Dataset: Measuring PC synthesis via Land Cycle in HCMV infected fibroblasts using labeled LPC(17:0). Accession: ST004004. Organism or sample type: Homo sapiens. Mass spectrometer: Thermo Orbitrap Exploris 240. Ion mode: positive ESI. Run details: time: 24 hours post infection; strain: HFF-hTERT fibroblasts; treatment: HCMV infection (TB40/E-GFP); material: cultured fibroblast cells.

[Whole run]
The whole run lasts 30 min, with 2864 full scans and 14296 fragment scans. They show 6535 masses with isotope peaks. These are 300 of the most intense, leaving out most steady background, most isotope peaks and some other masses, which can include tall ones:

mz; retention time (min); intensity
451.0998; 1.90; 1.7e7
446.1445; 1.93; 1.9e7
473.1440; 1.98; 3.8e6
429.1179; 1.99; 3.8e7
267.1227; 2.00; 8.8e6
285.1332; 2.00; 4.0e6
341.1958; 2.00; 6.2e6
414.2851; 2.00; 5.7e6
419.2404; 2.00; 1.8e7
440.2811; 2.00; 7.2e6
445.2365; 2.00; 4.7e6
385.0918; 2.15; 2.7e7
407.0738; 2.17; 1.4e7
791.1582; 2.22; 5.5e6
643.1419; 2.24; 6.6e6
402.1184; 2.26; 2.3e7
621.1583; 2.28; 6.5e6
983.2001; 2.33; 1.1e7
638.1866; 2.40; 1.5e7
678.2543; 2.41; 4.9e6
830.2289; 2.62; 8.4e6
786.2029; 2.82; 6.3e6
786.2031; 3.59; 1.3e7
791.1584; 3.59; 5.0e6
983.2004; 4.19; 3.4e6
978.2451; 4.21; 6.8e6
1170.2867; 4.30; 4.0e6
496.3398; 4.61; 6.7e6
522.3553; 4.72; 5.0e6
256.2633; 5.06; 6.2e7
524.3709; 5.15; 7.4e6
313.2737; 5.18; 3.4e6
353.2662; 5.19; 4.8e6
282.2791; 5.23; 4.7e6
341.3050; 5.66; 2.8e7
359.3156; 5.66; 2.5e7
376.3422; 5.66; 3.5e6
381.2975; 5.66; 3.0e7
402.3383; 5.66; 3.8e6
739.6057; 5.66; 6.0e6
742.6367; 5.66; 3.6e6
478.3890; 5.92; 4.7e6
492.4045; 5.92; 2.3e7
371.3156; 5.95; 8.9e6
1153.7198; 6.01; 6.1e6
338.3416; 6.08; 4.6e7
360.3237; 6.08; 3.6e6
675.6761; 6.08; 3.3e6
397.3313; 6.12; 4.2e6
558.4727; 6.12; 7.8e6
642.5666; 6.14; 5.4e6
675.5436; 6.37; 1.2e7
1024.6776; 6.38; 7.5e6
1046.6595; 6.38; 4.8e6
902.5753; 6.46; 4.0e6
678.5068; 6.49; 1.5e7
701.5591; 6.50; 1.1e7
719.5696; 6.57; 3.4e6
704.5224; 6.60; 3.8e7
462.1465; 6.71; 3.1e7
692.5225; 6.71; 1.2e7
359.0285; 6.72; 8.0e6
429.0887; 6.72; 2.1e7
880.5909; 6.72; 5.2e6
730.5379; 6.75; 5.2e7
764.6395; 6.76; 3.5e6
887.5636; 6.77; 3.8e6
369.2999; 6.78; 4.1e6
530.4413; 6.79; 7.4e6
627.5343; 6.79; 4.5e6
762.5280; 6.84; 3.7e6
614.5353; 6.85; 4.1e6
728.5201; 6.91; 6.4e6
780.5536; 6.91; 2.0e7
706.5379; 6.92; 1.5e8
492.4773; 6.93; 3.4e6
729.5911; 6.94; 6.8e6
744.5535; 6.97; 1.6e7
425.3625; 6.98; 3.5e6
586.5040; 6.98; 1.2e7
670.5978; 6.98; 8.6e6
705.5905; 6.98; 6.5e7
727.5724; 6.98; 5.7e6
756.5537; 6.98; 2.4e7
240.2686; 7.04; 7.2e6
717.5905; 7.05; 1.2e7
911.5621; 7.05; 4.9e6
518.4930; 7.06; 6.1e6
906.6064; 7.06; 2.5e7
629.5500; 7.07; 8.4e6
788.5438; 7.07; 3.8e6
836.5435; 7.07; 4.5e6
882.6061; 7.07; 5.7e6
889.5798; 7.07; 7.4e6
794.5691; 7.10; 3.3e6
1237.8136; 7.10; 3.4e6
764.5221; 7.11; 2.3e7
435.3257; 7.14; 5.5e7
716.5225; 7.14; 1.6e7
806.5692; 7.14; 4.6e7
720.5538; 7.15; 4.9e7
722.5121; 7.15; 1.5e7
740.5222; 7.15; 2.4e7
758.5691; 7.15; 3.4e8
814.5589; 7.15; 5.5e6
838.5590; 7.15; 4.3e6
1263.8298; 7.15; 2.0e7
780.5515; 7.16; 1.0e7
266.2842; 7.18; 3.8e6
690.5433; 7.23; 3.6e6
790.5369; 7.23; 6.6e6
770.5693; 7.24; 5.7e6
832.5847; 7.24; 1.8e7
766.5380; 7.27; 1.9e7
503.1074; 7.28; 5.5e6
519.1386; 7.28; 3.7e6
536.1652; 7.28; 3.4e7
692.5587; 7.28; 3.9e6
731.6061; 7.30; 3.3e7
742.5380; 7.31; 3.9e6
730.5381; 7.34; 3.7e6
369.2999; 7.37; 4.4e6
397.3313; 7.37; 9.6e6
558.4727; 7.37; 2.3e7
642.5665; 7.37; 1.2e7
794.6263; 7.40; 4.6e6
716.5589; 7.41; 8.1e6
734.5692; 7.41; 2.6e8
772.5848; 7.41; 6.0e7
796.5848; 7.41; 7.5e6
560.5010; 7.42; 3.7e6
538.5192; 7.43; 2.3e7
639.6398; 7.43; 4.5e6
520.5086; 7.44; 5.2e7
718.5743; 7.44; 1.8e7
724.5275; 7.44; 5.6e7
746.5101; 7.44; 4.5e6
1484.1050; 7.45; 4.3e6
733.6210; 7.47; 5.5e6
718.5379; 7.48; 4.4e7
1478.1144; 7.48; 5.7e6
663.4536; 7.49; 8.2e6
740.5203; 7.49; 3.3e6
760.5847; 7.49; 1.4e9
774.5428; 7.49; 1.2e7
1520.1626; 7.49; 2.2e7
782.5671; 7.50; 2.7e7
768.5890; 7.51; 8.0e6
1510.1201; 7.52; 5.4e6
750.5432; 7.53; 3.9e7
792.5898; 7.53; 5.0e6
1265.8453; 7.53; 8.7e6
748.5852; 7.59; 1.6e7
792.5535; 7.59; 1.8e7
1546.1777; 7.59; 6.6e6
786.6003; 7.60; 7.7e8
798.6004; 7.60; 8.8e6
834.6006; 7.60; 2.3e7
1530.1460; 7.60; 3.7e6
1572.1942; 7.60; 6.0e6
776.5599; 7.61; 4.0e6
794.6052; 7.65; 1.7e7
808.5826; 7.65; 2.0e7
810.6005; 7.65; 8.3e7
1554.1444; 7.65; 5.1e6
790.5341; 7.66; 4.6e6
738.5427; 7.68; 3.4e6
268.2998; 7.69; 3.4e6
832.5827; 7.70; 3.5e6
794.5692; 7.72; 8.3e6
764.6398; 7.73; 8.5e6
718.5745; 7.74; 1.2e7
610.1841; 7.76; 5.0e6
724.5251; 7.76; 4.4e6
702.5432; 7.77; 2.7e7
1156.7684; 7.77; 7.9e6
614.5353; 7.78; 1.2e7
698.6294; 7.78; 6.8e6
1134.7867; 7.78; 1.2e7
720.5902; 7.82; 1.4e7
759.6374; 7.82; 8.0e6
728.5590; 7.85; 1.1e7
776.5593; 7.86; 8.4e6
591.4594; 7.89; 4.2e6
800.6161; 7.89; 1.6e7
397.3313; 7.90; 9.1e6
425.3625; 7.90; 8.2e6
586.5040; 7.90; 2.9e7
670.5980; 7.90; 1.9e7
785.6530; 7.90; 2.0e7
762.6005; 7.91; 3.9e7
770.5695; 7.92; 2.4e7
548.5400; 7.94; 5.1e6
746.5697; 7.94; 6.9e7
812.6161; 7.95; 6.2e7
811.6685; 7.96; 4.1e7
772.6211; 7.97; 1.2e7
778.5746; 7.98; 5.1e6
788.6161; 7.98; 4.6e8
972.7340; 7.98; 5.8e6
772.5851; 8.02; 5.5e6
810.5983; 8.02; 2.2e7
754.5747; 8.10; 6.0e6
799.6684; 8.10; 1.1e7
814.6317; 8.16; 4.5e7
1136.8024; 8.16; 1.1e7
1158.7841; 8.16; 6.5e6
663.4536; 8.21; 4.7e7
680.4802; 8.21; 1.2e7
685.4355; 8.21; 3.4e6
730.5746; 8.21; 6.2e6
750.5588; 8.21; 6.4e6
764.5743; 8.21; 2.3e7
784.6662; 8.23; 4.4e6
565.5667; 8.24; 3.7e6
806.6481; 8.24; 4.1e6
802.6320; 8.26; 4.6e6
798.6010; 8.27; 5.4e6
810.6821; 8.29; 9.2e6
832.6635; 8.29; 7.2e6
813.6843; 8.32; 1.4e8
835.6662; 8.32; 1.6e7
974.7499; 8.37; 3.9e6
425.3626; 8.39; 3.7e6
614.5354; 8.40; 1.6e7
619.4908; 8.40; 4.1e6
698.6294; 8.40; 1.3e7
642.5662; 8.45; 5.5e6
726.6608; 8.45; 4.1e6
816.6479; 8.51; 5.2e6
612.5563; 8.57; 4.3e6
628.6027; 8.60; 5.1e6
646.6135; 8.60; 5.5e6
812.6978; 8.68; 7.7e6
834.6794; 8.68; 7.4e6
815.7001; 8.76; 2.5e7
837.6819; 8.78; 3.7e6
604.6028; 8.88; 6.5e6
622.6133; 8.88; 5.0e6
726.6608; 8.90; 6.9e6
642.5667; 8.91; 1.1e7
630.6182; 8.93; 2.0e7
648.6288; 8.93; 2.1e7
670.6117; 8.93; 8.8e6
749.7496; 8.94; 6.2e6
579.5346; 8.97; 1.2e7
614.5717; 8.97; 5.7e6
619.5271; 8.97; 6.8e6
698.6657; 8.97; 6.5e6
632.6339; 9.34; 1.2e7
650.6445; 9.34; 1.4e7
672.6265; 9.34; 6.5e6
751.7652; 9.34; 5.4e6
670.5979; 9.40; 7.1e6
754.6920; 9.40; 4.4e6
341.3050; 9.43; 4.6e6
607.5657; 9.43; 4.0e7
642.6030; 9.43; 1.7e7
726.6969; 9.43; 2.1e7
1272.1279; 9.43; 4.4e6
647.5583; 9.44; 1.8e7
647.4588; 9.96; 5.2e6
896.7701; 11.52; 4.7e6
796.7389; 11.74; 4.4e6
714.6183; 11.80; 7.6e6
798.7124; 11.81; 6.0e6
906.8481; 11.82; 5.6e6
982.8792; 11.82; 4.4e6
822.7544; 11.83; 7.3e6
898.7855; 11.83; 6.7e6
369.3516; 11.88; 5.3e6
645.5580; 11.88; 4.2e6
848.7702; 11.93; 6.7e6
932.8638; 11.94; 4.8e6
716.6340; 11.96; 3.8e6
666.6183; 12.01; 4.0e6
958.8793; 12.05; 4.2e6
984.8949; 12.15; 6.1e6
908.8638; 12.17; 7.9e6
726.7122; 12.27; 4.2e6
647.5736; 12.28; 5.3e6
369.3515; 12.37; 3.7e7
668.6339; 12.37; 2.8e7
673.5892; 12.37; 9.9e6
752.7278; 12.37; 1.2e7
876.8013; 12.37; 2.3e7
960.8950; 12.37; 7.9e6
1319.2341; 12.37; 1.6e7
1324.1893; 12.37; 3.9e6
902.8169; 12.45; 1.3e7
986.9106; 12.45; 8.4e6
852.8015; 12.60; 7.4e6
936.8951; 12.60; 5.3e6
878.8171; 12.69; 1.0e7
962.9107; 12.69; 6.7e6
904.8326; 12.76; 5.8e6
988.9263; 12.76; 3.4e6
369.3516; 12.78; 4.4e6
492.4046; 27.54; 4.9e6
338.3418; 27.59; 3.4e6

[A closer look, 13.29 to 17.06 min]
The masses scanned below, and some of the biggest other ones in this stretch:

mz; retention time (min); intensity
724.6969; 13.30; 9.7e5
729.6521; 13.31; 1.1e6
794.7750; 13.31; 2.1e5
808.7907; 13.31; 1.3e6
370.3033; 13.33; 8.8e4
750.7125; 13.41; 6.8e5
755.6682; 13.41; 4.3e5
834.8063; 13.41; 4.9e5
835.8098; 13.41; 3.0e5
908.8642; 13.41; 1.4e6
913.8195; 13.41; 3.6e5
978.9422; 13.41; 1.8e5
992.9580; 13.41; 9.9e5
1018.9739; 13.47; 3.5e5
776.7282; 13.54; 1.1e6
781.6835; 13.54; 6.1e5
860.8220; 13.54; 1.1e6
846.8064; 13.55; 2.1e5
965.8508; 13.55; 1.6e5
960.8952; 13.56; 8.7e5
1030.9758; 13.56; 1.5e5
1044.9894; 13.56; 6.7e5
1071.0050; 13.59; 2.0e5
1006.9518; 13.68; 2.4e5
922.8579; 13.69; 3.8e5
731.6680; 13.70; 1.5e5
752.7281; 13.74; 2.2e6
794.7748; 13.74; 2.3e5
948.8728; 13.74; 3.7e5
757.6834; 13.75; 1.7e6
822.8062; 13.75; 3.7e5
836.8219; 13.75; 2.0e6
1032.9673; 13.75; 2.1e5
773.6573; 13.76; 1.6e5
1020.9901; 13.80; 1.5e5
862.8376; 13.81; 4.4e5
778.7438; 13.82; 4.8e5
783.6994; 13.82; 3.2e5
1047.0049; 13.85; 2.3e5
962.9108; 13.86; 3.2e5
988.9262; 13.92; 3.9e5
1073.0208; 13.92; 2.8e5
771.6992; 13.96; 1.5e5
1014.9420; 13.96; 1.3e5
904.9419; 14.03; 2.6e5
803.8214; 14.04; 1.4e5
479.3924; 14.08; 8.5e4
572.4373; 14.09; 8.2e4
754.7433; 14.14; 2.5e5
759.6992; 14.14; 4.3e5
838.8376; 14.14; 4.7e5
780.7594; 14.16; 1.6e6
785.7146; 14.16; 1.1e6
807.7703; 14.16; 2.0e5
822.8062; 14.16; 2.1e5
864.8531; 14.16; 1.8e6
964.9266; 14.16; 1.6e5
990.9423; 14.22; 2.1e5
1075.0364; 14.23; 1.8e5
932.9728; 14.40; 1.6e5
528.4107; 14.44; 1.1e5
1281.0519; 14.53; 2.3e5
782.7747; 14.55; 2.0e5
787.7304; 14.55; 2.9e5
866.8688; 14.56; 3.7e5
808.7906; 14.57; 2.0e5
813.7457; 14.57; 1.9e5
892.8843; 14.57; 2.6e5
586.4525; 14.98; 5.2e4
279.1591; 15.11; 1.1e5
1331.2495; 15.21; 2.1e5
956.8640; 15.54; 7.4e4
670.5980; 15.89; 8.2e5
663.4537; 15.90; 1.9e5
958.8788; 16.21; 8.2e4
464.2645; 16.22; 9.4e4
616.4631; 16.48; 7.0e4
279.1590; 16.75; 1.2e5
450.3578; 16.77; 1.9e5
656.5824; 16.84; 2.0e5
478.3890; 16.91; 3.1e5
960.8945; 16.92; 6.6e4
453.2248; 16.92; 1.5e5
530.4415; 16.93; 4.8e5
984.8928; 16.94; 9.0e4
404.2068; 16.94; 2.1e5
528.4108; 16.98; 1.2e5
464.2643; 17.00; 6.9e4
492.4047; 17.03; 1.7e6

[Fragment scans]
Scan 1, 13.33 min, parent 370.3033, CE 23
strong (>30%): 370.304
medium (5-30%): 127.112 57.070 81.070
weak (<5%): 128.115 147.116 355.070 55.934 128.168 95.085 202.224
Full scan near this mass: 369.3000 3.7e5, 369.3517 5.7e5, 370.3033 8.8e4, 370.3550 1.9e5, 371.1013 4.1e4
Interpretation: Tentative composition C22H41O4+. The spectrum may be mixed.

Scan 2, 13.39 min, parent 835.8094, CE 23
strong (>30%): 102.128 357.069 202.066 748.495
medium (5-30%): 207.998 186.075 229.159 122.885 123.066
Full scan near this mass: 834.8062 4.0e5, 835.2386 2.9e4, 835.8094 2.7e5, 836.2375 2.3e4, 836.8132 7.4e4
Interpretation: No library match. Formula: undetermined.

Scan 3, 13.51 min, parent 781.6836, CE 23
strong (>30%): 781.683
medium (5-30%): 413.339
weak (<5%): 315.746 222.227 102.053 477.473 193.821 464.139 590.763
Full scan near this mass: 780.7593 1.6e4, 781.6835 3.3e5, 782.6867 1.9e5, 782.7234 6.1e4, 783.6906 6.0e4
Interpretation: A weak lead: CE 26:3, C53H90O2, [M+Na]+. This ion alone may not settle the call.
Fragment ions:
  m/z 413.339 C26H46NaO2+
  m/z 781.683 precursor

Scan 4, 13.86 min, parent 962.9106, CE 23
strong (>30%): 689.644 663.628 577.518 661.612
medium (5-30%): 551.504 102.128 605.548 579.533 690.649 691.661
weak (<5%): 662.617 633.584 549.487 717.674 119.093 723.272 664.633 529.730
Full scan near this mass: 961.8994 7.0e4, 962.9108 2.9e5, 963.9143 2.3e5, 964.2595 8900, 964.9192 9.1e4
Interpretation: Composition C61H120NO6+; not identified further. Likely class: Glycerolipids.
Fragment ions:
  m/z 551.504 C35H67O4+
  m/z 577.518 C37H69O4+
  m/z 579.533 C37H71O4+
  m/z 605.548 C39H73O4+
  m/z 661.612 C43H81O4+
  m/z 663.628 C43H83O4+
  m/z 689.644 C45H85O4+
  m/z 691.661 C45H87O4+

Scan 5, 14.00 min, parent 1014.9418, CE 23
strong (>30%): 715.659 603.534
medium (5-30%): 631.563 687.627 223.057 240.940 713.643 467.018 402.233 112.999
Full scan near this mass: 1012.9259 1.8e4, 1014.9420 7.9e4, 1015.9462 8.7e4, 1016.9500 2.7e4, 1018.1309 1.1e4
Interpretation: [M+NH4]+ of TG 62:3, C65H120O6 (rule-based lipid annotation).
Fragment ions:
  m/z 603.534 C39H71O4+
  m/z 687.627 C45H83O4+
  m/z 713.643 C47H85O4+
  m/z 715.659 C47H87O4+

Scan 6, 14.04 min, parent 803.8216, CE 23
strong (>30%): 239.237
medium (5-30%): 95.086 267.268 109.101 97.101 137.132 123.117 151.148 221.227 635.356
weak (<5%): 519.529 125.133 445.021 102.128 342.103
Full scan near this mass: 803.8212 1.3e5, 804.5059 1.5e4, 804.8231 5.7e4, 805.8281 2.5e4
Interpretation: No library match. Formula: undetermined.

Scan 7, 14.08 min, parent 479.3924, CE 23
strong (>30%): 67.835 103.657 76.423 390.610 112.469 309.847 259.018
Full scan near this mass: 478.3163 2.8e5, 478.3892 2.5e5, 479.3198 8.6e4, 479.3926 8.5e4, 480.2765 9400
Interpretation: Tentative composition C29H52NO4+. The selected precursor is its M+1 isotope peak. The spectrum may be mixed.

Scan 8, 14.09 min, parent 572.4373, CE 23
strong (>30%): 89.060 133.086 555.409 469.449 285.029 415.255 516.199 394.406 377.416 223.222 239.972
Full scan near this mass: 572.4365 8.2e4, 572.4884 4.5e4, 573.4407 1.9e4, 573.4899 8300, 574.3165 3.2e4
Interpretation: Likely formula C28H58O10 ([M+NH4]+, ion C28H62NO10+). Likely class: Organooxygen compounds. A better scan would help confirm this.
Fragment ions:
  m/z 89.060 C4H9O2+
  m/z 133.086 C6H13O3+
  m/z 415.255 C18H39O10+ (C10H23N lost)
  m/z 555.409 C28H59O10+ (NH3 lost)
Possible structures for C28H58O10 [M+NH4]+ (probability):
  37% CCCCCCCCCCOCCOCCOCCOCCOCCOCCOCCOCCOCCO
  3% CC(C)CCCCCCCOCCOCCOCCOCCOCCOCCOCCOCCOCCO
  60% none of these

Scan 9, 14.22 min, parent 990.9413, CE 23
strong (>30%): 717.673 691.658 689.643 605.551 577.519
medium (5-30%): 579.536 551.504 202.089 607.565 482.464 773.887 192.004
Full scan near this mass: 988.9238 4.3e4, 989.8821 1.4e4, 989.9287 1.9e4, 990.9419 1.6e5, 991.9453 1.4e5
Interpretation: Lipid: TG 60:1 (C63H120O6, [M+NH4]+). Sum composition; the individual chains are not resolved.
Fragment ions:
  m/z 551.504 C35H67O4+
  m/z 577.519 C37H69O4+
  m/z 579.536 C37H71O4+
  m/z 605.551 C39H73O4+
  m/z 607.565 C39H75O4+
  m/z 689.643 C45H85O4+
  m/z 691.658 C45H87O4+
  m/z 717.673 C47H89O4+

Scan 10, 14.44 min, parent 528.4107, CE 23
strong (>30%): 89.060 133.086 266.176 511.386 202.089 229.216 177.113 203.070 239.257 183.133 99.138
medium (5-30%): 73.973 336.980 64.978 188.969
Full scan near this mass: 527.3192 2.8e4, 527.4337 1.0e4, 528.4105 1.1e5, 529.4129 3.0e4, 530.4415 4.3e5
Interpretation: Tentative composition C26H58NO9+.

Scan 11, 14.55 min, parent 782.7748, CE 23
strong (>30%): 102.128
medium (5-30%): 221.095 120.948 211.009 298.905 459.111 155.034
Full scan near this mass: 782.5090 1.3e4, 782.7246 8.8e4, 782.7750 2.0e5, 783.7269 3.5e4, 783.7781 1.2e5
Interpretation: Tentative composition C53H100NO2+.

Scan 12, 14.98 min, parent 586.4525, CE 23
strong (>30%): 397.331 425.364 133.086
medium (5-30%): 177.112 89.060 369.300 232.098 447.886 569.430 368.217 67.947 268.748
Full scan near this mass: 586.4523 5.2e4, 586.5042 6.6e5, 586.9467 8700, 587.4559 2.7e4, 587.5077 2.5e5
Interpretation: Tentative composition C29H64NO10+. This spectrum alone may not be enough to confirm it. The spectrum may be mixed.

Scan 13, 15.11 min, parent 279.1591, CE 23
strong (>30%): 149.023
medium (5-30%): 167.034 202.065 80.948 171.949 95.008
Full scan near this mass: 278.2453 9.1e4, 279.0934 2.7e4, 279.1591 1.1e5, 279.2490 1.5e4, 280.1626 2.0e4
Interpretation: Likely formula C16H22O4 ([M+H]+, ion C16H23O4+). Likely class: Benzene and substituted derivatives.
Fragment ions:
  m/z 149.023 C8H5O3+ (C8H18O lost)
  m/z 167.034 C8H7O4+ (C8H16 lost)

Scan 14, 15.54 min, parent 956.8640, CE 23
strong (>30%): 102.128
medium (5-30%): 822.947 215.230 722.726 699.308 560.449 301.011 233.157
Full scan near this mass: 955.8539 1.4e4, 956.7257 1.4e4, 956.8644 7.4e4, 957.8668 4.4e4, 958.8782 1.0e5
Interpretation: Tentative composition C61H114NO6+.

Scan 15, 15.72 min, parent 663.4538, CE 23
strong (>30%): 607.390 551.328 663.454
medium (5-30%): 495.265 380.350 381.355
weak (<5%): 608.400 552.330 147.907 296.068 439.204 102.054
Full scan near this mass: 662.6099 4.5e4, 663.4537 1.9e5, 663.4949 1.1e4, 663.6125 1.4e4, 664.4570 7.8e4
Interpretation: C42H63O4P, [M+H]+: Tris(2,4-di-tert-butylphenyl)phosphate or an isomer (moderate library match). CC(C)(C)c1ccc(OP(=O)(Oc2ccc(C(C)(C)C)cc2C(C)(C)C)Oc2ccc(C(C)(C)C)cc2C(C)(C)C)c(C(C)(C)C)c1. Belongs to Organic phosphoric acids and derivatives.
Fragment ions:
  m/z 439.204 C26H32O4P+
  m/z 495.265 C30H40O4P+ (C12H24 lost)
  m/z 551.328 C34H48O4P+ (C8H16 lost)
  m/z 607.390 C38H56O4P+ (C4H8 lost)
  m/z 663.454 precursor

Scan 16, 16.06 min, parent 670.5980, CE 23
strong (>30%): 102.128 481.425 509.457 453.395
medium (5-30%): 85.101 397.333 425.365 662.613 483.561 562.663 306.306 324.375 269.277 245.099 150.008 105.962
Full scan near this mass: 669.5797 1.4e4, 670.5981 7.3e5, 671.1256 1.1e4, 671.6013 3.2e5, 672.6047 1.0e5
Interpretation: Composition C40H80NO6+; not identified further. Likely class: Glycerolipids. A better scan would help confirm this.
Fragment ions:
  m/z 85.101 C6H13+
  m/z 481.425 C30H57O4+ (C10H23NO2 lost)
  m/z 509.457 C32H61O4+ (C8H19NO2 lost)

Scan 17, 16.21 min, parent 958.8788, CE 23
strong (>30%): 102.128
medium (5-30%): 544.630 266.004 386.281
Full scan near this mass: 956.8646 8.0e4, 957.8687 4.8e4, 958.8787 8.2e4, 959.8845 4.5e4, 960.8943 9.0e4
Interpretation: Tentative composition C61H116NO6+.

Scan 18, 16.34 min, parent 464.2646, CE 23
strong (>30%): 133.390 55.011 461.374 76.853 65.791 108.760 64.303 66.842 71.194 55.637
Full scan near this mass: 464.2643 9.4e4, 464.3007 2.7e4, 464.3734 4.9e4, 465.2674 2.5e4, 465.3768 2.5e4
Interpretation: Tentative composition C25H38NO7+. This ion alone may not settle the call. Much of the strong signal is not assigned to this ion.

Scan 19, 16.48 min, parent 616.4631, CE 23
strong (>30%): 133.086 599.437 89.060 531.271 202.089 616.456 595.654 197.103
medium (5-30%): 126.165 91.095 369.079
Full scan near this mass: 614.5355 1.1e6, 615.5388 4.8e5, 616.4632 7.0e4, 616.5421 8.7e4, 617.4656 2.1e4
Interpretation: Tentative composition C30H66NO11+. The spectrum may be mixed.
Fragment ions:
  m/z 89.060 C4H9O2+
  m/z 133.086 C6H13O3+
  m/z 197.103 C7H17O6+
  m/z 599.437 C30H63O11+ (NH3 lost)
  m/z 616.456 precursor
Possible structures for C30H62O11 [M+NH4]+ (probability):
  20% CCCCCCCCCCOCCOCCOCCOCCOCCOCCOCCOCCOCCOCCO
  80% none of these

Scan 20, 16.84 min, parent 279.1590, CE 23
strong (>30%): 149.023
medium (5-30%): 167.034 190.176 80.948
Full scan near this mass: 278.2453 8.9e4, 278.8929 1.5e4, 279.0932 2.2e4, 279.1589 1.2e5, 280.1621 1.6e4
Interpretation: Likely formula C16H22O4 ([M+H]+, ion C16H23O4+). Likely class: Benzene and substituted derivatives.
Fragment ions:
  m/z 149.023 C8H5O3+ (C8H18O lost)
  m/z 167.034 C8H7O4+ (C8H16 lost)

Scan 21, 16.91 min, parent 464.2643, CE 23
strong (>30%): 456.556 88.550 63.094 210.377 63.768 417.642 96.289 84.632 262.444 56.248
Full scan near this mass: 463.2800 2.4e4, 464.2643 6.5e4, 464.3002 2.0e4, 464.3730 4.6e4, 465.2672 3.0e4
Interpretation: Tentative composition C25H38NO7+. This ion alone may not settle the call. Much of the strong signal is not assigned to this ion. The spectrum may be mixed.

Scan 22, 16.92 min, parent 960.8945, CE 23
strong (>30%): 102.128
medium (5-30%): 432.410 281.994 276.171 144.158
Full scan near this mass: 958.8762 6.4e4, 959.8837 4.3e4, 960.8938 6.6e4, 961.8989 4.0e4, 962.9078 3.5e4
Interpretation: Tentative composition C61H118NO6+.

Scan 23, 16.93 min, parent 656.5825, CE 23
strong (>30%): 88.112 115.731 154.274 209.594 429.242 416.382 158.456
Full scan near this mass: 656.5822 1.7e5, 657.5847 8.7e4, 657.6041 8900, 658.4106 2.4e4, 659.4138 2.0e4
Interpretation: Tentative composition C39H78NO6+. A better scan would help confirm this. Much of the strong signal is not assigned to this ion.

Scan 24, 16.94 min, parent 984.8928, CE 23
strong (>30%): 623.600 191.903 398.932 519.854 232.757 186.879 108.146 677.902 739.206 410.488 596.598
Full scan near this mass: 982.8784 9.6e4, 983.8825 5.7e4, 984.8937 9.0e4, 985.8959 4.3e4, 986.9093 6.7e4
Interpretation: Tentative composition C63H118NO6+. A better scan would help confirm this. Much of the strong signal is not assigned to this ion.

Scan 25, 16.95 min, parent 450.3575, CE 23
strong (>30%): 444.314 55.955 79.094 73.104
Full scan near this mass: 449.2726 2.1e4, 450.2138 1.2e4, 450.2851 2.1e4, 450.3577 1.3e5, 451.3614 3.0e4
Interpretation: Tentative composition C27H48NO4+. Much of the strong signal is not assigned to this ion.

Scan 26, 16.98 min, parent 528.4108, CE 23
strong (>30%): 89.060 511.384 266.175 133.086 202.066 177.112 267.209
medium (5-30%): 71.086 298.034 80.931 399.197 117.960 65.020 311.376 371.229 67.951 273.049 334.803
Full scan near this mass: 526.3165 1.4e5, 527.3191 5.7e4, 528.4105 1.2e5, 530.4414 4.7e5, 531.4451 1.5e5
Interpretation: Tentative composition C26H58NO9+.
Fragment ions:
  m/z 71.086 C5H11+
  m/z 89.060 C4H9O2+
  m/z 133.086 C6H13O3+
  m/z 177.112 C8H17O4+
  m/z 266.175 C15H24NO3+
  m/z 511.384 C26H55O9+ (NH3 lost)

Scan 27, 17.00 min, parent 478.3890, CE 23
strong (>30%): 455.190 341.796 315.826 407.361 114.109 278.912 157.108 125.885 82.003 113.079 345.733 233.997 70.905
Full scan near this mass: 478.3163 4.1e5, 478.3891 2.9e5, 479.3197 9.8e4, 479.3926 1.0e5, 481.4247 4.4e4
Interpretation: Tentative composition C29H52NO4+. A better scan would help confirm this. Much of the strong signal is not assigned to this ion. The spectrum may be mixed.

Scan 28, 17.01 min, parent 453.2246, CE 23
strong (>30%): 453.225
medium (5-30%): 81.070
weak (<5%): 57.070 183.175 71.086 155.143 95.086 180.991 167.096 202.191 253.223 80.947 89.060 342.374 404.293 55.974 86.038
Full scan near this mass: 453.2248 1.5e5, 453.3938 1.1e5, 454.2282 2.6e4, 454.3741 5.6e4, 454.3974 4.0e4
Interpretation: Tentative composition C25H34NaO6+. A better scan would help confirm this.
Fragment ions:
  m/z 57.070 C4H9+
  m/z 71.086 C5H11+
  m/z 81.070 C6H9+
  m/z 95.086 C7H11+
  m/z 155.143 C10H19O+
  m/z 183.175 C12H23O+
  m/z 453.225 precursor

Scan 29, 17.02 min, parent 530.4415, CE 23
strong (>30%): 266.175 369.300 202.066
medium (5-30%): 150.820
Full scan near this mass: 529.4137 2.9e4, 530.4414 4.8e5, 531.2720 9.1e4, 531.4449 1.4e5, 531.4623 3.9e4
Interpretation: Tentative composition C30H60NO6+.
Fragment ions:
  m/z 266.175 C15H24NO3+
  m/z 369.300 C22H41O4+ (C8H19NO2 lost)

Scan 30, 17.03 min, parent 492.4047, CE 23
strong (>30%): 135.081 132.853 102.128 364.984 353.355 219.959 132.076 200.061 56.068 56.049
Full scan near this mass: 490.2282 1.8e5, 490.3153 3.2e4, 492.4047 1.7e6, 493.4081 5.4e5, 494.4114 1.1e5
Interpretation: Tentative composition C30H54NO4+.

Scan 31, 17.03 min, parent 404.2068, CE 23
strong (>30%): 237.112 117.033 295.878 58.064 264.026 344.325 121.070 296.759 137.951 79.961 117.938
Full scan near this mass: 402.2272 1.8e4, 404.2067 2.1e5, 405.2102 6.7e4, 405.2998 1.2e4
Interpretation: Tentative composition C22H30NO6+. Much of the strong signal is not assigned to this ion.

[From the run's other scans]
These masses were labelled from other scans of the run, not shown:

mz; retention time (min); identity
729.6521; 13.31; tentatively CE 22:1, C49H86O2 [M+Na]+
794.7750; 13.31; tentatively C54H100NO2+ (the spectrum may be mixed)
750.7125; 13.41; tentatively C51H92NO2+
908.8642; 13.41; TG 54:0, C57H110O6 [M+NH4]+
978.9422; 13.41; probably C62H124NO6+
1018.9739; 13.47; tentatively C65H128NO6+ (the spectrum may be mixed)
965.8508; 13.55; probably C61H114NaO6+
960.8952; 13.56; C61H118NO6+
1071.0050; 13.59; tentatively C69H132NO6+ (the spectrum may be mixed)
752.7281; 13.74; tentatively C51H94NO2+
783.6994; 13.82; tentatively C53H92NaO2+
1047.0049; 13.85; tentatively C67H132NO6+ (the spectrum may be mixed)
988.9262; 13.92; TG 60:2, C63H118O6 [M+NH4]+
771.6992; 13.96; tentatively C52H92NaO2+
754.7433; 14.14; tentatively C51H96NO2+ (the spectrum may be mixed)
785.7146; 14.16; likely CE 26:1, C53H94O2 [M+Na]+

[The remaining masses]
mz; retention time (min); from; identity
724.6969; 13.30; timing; probably [M+NH4]+ of the molecule that gives 729.6521 (tentatively CE 22:1)
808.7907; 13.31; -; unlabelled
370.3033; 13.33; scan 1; perhaps an isotope peak of C22H41O4+
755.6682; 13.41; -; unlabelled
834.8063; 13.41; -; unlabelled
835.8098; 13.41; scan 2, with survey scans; probably an isotope peak of 834.8063
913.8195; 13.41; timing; probably [M+Na]+ of the molecule that gives 908.8642 (TG 54:0)
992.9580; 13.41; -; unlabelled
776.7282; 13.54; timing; probably [M+NH4]+ of the molecule that gives 781.6835 (tentatively CE 26:3)
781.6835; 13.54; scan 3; tentatively CE 26:3, C53H90O2 [M+Na]+
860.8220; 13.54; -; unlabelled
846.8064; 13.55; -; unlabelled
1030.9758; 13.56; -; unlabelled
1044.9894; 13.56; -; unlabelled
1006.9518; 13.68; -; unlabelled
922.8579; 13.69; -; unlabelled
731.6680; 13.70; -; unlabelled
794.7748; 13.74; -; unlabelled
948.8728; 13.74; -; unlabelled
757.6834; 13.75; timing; probably [M+Na]+ of the molecule that gives 752.7281 (tentatively C51H90O2)
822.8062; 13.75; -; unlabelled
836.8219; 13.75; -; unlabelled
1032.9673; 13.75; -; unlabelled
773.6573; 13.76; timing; probably [M+K]+ of the molecule that gives 752.7281 (tentatively C51H90O2)
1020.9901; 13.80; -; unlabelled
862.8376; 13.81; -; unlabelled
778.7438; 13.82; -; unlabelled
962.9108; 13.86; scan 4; C61H120NO6+
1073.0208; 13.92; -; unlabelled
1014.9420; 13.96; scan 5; TG 62:3, C65H120O6 [M+NH4]+
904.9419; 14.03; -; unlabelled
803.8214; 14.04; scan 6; unlabelled
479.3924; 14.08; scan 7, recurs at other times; perhaps an isotope peak of C29H52NO4+ (perhaps background, or a peak's tail)
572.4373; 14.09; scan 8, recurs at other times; probably C28H58O10 [M+NH4]+ (perhaps background, or a peak's tail)
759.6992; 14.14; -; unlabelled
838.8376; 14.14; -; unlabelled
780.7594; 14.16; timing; probably [M+NH4]+ of the molecule that gives 785.7146 (likely CE 26:1)
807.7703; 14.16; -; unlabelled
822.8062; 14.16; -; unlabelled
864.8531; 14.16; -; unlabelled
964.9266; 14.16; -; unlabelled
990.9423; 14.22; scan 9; TG 60:1, C63H120O6 [M+NH4]+
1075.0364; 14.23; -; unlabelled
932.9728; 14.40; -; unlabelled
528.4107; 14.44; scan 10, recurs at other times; tentatively C26H58NO9+ (perhaps background, or a peak's tail)
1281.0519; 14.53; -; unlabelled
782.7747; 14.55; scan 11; tentatively C53H100NO2+
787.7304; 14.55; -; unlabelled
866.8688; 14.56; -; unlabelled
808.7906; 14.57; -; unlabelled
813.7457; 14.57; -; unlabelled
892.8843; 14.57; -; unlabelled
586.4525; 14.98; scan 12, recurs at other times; tentatively C29H64NO10+ (the spectrum may be mixed) (perhaps background, or a peak's tail)
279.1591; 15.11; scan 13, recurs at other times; probably C16H22O4 [M+H]+ (perhaps background, or a peak's tail)
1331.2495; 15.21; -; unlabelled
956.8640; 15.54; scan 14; tentatively C61H114NO6+
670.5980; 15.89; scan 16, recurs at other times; probably C40H80NO6+ (perhaps background, or a peak's tail)
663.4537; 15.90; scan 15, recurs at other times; tentatively Tris(2,4-di-tert-butylphenyl)phosphate or an isomer, C42H63O4P [M+H]+, usually a lab contaminant (perhaps background, or a peak's tail)
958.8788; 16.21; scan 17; tentatively C61H116NO6+
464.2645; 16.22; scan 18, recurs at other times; tentatively C25H38NO7+ (the spectrum may be mixed) (perhaps background, or a peak's tail)
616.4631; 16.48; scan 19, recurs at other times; tentatively C30H66NO11+ (the spectrum may be mixed) (perhaps background, or a peak's tail)
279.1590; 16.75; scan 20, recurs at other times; probably C16H22O4 [M+H]+ (perhaps background, or a peak's tail)
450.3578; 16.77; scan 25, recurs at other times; tentatively C27H48NO4+ (the spectrum may be mixed) (perhaps background, or a peak's tail)
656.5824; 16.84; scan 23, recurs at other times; tentatively C39H78NO6+ (the spectrum may be mixed) (perhaps background, or a peak's tail)
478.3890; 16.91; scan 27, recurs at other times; tentatively C29H52NO4+ (the spectrum may be mixed) (perhaps background, or a peak's tail)
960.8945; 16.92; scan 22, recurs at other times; tentatively C61H118NO6+ (perhaps background, or a peak's tail)
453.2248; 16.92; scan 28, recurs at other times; tentatively C25H34NaO6+ (perhaps background, or a peak's tail)
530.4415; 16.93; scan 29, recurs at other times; tentatively C30H60NO6+ (perhaps background, or a peak's tail)
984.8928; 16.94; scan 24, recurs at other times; tentatively C63H118NO6+ (the spectrum may be mixed) (perhaps background, or a peak's tail)
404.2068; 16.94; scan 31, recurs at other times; tentatively C22H30NO6+ (the spectrum may be mixed) (perhaps background, or a peak's tail)
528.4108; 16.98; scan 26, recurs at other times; tentatively C26H58NO9+ (perhaps background, or a peak's tail)
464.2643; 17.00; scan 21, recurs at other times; tentatively C25H38NO7+ (the spectrum may be mixed) (perhaps background, or a peak's tail)
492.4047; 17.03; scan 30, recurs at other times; tentatively C30H54NO4+ (perhaps background, or a peak's tail)

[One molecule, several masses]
- At 13.31 min, 2 masses probably come from one molecule, tentatively CE 22:1 (C49H86O2): 729.6521 [M+Na]+ and 724.6969 [M+NH4]+.
- At 13.41 min, 2 masses probably come from one molecule, TG 54:0 (C57H110O6): 908.8642 [M+NH4]+ and 913.8195 [M+Na]+.
- At 13.54 min, 2 masses probably come from one molecule, tentatively CE 26:3 (C53H90O2): 781.6835 [M+Na]+ and 776.7282 [M+NH4]+.
- At 13.74 min, 3 masses probably come from one molecule, C51H90O2: 752.7281 [M+NH4]+, 757.6834 [M+Na]+ and 773.6573 [M+K]+.
- At 14.16 min, 2 masses probably come from one molecule, likely CE 26:1 (C53H94O2): 785.7146 [M+Na]+ and 780.7594 [M+NH4]+.